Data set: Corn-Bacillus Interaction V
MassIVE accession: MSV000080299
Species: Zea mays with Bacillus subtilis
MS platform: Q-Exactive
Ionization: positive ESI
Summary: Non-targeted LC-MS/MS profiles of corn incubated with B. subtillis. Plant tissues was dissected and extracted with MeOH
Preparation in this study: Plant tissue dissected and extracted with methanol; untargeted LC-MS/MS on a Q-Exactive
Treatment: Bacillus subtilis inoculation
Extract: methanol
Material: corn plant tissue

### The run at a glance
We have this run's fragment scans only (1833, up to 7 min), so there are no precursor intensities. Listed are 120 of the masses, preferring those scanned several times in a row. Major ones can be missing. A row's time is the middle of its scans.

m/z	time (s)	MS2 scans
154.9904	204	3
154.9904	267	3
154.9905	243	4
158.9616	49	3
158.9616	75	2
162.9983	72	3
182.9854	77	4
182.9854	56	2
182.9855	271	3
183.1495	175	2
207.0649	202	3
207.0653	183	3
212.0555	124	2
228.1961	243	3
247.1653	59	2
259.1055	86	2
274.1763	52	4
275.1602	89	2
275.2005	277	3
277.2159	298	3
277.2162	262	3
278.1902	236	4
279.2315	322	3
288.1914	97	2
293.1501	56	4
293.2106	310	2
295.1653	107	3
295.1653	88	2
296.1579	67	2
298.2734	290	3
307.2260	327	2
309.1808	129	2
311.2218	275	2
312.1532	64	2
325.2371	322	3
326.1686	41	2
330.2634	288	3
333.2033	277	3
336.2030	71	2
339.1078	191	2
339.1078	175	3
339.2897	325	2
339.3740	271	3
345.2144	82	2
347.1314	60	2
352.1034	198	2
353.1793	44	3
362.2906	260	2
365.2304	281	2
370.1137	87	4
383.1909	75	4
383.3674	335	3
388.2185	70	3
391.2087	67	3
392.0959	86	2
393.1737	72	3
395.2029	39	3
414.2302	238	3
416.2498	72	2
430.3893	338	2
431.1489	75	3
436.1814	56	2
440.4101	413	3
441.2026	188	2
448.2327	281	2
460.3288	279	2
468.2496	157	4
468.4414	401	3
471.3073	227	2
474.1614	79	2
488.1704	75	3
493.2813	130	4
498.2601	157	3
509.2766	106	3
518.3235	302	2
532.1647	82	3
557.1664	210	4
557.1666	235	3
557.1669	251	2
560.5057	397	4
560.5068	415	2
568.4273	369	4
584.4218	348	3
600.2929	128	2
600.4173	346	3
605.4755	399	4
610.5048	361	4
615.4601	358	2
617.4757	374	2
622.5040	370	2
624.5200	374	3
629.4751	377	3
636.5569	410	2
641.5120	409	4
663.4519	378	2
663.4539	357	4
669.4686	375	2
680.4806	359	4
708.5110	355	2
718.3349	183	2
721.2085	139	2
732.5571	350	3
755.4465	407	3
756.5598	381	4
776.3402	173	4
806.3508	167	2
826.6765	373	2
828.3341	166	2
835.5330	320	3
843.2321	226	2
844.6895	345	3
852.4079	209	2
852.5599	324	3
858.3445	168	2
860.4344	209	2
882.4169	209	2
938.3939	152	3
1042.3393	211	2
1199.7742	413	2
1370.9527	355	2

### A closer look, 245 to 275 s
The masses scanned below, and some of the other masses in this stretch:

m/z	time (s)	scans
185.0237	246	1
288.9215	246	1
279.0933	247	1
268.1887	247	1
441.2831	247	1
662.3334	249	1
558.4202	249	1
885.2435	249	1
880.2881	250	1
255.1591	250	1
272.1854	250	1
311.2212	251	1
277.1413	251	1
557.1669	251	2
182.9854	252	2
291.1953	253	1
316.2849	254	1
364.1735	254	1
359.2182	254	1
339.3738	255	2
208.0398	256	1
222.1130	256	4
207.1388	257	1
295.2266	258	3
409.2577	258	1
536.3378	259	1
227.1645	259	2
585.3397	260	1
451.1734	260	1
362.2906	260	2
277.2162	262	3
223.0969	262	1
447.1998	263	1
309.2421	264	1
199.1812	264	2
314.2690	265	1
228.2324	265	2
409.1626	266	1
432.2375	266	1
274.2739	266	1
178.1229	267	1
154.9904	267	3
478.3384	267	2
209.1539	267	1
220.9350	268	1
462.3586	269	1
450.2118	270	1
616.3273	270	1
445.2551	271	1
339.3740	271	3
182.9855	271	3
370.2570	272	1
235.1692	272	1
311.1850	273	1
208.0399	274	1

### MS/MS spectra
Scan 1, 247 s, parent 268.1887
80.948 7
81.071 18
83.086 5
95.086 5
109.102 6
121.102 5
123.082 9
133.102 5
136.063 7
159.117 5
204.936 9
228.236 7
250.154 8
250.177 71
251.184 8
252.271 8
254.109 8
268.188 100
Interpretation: Losses from the precursor: H2O to 250.177. Low-mass fragments fit 83.086 C6H11+. Ranked ion formulas (unconfirmed): C13H27NNaO3+ 0.08. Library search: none.

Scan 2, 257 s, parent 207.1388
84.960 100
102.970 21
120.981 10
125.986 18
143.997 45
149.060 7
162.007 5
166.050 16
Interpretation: Composition C13H19O2+; not identified further. This scan alone may not settle the call. Some main peaks are unassigned, so the spectrum may be mixed.

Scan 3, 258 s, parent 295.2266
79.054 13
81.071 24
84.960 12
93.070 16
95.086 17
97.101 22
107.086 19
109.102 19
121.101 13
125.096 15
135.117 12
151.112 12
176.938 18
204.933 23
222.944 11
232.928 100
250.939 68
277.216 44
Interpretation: Best ion formula, uncertain: C18H31O3+. Some main peaks are unassigned, so the spectrum may be mixed.

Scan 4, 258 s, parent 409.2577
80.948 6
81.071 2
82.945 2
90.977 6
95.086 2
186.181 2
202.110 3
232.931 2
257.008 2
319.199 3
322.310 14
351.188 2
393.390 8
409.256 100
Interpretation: Best ion formula, uncertain: C23H37O6+. This scan alone may not settle the call.

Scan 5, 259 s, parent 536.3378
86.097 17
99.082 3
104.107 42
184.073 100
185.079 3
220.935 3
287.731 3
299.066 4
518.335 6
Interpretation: Tentatively the lipid LPC 18:2;O (C26H50NO8P, [M+H]+).
Peaks: 86.097 = C5H12N+; 104.107 = C5H14NO+; 184.073 = C5H15NO4P+

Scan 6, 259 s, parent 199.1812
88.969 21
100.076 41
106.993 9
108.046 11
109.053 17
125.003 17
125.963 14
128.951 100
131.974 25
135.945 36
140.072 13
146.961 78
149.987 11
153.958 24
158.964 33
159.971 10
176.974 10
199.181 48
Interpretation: Best ion formula, uncertain: C11H23N2O+. This spectrum alone may not be enough to confirm it. Some main peaks are unassigned, so the spectrum may be mixed.

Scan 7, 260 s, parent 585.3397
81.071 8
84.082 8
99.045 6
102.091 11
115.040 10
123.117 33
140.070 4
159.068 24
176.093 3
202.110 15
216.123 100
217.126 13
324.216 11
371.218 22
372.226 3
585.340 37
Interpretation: Best ion formula, uncertain: C29H49N2O10+.
Peaks: 81.071 = C6H9+; 84.082 = C5H10N+; 99.045 = C5H7O2+; 102.091 = C5H12NO+; 123.117 = C9H15+; 159.068 = C10H9NO+•; 202.110 = C12H14N2O+•; 216.123 = C10H18NO4+; 324.216 = C18H30NO4+; 371.218 = C18H31N2O6+; 585.340 = precursor

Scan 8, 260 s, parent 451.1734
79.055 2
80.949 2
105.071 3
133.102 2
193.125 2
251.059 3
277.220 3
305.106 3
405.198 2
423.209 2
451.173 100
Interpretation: Best ion formula, uncertain: C24H28NaO7+. This scan alone may not settle the call.

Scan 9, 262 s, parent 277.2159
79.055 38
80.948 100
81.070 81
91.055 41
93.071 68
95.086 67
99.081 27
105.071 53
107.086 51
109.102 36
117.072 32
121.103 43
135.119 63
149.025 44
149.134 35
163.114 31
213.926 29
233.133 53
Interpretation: Low-mass fragments fit 109.102 C8H13+, 107.086 C8H11+, 99.081 C6H11O+, 95.086 C7H11+, 91.055 C7H7+, 81.070 C6H9+, 79.055 C6H7+. Often a marker: 91.055 (benzyl or tropylium); isomers are possible. No formula scored well. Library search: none.

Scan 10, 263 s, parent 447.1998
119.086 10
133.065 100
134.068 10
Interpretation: C24H31O8+; most likely C24H30O8 as [M+H]+. No structure assigned. Likely class: Benzene and substituted derivatives.
Peaks: 119.086 = C9H11+; 133.065 = C9H9O+

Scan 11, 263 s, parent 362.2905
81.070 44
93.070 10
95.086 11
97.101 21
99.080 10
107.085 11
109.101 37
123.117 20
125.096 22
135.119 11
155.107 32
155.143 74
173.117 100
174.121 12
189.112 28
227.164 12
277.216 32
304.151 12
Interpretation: Tentatively the lipid FA 19:1;O3 (C19H36O5, [M+NH4]+).
Peaks: 81.070 = C6H9+; 93.070 = C7H9+; 95.086 = C7H11+; 97.101 = C7H13+; 99.080 = C6H11O+; 107.085 = C8H11+; 109.101 = C8H13+; 123.117 = C9H15+; 125.096 = C8H13O+; 155.107 = C9H15O2+; 155.143 = C10H19O+; 173.117 = C9H17O3+ loss of C10H23NO2; 189.112 = C9H17O4+ loss of C10H23NO; 277.216 = C18H29O2+

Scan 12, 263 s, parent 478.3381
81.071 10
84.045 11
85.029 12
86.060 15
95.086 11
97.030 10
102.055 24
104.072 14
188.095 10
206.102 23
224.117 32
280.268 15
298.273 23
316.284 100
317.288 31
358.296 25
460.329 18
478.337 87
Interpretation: C24H48NO8+; most likely C24H47NO8 as [M+H]+. No structure assigned. This scan alone may not settle the call.
Peaks: 81.071 = C6H9+; 84.045 = C4H6NO+; 85.029 = C4H5O2+; 86.060 = C4H8NO+; 95.086 = C7H11+; 102.055 = C4H8NO2+; 104.072 = C4H10NO2+; 206.102 = C8H16NO5+; 298.273 = C18H36NO2+ loss of C6H12O6; 316.284 = C18H38NO3+ loss of C6H10O5; 358.296 = C20H40NO4+ loss of C4H8O4; 460.329 = C24H46NO7+ loss of H2O; 478.337 = precursor

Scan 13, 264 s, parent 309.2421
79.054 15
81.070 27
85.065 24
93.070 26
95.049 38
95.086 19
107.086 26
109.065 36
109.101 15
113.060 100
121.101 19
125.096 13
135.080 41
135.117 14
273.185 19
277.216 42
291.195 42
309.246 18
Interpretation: Composition C19H33O3+; not identified further. Likely class: Fatty Acyls. This scan alone may not settle the call.
Peaks: 79.054 = C6H7+; 81.070 = C6H9+; 85.065 = C5H9O+; 93.070 = C7H9+; 95.049 = C6H7O+; 95.086 = C7H11+; 107.086 = C8H11+; 109.065 = C7H9O+; 109.101 = C8H13+; 113.060 = C6H9O2+ loss of C13H24O; 121.101 = C9H13+ loss of C10H20O3; 125.096 = C8H13O+ loss of C11H20O2; 135.080 = C9H11O+ loss of C10H22O2; 135.117 = C10H15+ loss of C9H18O3; 277.216 = C18H29O2+ loss of CH4O; 309.246 = precursor

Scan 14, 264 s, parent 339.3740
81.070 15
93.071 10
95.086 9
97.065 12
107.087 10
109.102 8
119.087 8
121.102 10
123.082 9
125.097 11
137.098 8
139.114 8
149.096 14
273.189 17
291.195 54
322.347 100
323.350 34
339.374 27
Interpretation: Best ion formula, uncertain: C22H47N2+.

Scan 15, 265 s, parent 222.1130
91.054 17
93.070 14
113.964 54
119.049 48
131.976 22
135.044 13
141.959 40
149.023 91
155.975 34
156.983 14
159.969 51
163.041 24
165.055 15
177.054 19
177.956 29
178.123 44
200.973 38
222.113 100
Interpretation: Composition C12H16NO3+; not identified further. This scan alone may not settle the call.

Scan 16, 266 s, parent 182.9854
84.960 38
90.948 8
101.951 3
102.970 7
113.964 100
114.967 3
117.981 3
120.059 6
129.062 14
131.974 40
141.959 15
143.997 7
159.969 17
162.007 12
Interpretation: Reads as inorganic or metal-containing ion.

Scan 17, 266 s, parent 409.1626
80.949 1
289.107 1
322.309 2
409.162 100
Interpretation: Best ion formula, uncertain: C22H26NaO6+. This scan alone may not settle the call.

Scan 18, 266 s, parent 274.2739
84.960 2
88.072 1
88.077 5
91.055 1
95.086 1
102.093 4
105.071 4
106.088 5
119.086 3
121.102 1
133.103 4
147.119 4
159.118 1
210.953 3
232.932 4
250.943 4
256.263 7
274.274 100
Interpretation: Composition C16H36NO2+; not identified further.

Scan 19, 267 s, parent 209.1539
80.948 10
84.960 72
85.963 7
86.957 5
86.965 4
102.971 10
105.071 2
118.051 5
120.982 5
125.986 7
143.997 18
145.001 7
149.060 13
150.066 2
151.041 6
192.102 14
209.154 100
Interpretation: Best ion formula, uncertain: C13H21O2+. This ion alone may not settle the call. Some main peaks are unassigned, so the spectrum may be mixed.

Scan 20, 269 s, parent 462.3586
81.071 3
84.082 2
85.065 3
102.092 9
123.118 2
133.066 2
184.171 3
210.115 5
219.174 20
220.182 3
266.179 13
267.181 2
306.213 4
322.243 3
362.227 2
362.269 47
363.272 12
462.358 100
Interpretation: Best ion formula, uncertain: C28H48NO4+. This scan alone may not settle the call.
Peaks: 81.071 = C6H9+; 85.065 = C5H9O+; 219.174 = C15H23O+; 362.269 = C22H36NO3+ loss of C6H12O; 462.358 = precursor

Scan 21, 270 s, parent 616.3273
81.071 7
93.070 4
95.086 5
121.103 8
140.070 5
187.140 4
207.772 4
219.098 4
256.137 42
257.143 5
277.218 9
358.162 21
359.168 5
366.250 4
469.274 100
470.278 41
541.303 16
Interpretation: Low-mass fragments fit 95.086 C7H11+, 81.071 C6H9+. No formula scored well. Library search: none.

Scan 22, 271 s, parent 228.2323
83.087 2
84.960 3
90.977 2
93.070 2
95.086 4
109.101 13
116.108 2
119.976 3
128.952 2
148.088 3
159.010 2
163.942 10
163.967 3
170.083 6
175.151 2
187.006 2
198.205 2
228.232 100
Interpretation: Best ion formula, uncertain: C14H30NO+. This scan alone may not settle the call.

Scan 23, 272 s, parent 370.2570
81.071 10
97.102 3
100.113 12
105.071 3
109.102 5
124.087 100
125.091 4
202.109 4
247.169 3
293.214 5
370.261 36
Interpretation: Low-mass fragments fit 100.113 C6H14N+, 81.071 C6H9+. No formula scored well. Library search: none.

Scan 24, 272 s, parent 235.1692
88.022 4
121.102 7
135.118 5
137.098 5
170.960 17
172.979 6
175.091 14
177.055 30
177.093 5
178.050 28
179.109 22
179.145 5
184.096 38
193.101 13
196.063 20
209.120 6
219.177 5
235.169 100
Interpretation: Composition C15H23O2+; not identified further. This scan alone may not settle the call. Some main peaks are unassigned, so the spectrum may be mixed.

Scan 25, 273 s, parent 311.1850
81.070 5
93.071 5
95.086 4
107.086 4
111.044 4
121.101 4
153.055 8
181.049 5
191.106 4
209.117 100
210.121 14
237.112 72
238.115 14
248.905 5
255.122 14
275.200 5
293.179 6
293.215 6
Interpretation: C17H27O5+; most likely C17H26O5 as [M+H]+. No structure assigned.
Peaks: 81.070 = C6H9+; 93.071 = C7H9+; 95.086 = C7H11+; 107.086 = C8H11+; 111.044 = C6H7O2+; 121.101 = C9H13+ loss of C8H14O5; 153.055 = C8H9O3+ loss of C9H18O2; 181.049 = C9H9O4+ loss of C8H18O; 209.117 = C12H17O3+ loss of C5H10O2; 237.112 = C13H17O4+ loss of C4H10O; 255.122 = C13H19O5+ loss of C4H8

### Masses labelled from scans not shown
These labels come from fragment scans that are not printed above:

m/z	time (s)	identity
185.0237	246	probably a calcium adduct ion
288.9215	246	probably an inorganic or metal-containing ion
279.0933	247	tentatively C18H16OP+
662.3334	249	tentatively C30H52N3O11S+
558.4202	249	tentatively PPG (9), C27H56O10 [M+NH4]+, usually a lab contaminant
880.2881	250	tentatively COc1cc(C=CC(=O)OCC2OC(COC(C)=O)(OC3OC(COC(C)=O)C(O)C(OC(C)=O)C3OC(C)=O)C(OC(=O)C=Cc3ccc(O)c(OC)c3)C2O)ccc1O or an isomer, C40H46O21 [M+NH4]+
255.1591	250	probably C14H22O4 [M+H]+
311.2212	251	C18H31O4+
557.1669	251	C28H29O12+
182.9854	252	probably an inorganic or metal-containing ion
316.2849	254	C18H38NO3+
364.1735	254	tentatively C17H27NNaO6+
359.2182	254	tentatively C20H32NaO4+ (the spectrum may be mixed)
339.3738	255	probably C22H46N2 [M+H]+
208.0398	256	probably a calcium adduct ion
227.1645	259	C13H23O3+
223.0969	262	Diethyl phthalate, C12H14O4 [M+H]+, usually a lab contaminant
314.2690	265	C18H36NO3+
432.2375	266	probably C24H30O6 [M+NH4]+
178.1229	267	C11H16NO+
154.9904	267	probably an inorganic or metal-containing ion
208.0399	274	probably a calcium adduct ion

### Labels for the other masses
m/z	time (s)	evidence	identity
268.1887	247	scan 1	not assigned
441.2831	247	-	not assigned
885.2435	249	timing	probably [M+Na]+ of the molecule that gives 880.2881 (C40H46O21)
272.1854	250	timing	probably [M+NH4]+ of the molecule that gives 255.1591 (C14H22O4)
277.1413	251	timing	probably [M+Na]+ of the molecule that gives 255.1591 (C14H22O4)
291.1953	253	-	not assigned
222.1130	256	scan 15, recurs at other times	probably C12H16NO3+ (perhaps background, or a peak's tail)
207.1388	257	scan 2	probably C13H19O2+ (the spectrum may be mixed)
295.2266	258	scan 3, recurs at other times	tentatively C18H31O3+ (the spectrum may be mixed) (perhaps background, or a peak's tail)
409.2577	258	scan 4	tentatively C23H37O6+
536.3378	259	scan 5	tentatively LPC 18:2;O, C26H50NO8P [M+H]+
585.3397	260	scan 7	tentatively C29H49N2O10+
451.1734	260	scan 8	tentatively C24H28NaO7+
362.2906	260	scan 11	tentatively FA 19:1;O3, C19H36O5 [M+NH4]+
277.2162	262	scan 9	not assigned
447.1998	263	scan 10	probably C24H30O8 [M+H]+
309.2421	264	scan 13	probably C19H33O3+
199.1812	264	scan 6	tentatively C11H23N2O+ (the spectrum may be mixed)
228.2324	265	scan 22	tentatively C14H30NO+
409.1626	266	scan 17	tentatively C22H26NaO6+
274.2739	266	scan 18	probably C16H36NO2+
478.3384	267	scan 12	probably C24H47NO8 [M+H]+
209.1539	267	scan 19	tentatively C13H21O2+ (the spectrum may be mixed)
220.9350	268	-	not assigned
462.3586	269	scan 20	tentatively C28H48NO4+
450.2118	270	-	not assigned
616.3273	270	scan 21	not assigned
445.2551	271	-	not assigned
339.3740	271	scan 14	tentatively C22H47N2+
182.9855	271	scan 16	probably an inorganic or metal-containing ion
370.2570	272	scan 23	not assigned
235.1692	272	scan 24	probably C15H23O2+ (the spectrum may be mixed)
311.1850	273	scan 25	probably C17H26O5 [M+H]+

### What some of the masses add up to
- At 250 s, 2 masses probably come from one molecule, tentatively COc1cc(C=CC(=O)OCC2OC(COC(C)=O)(OC3OC(COC(C)=O)C(O)C(OC(C)=O)C3OC(C)=O)C(OC(=O)C=Cc3ccc(O)c(OC)c3)C2O)ccc1O or an isomer (C40H46O21): 880.2881 [M+NH4]+ and 885.2435 [M+Na]+.
- At 250 s, 3 masses probably come from one molecule, C14H22O4: 255.1591 [M+H]+, 277.1413 [M+Na]+ and 272.1854 [M+NH4]+.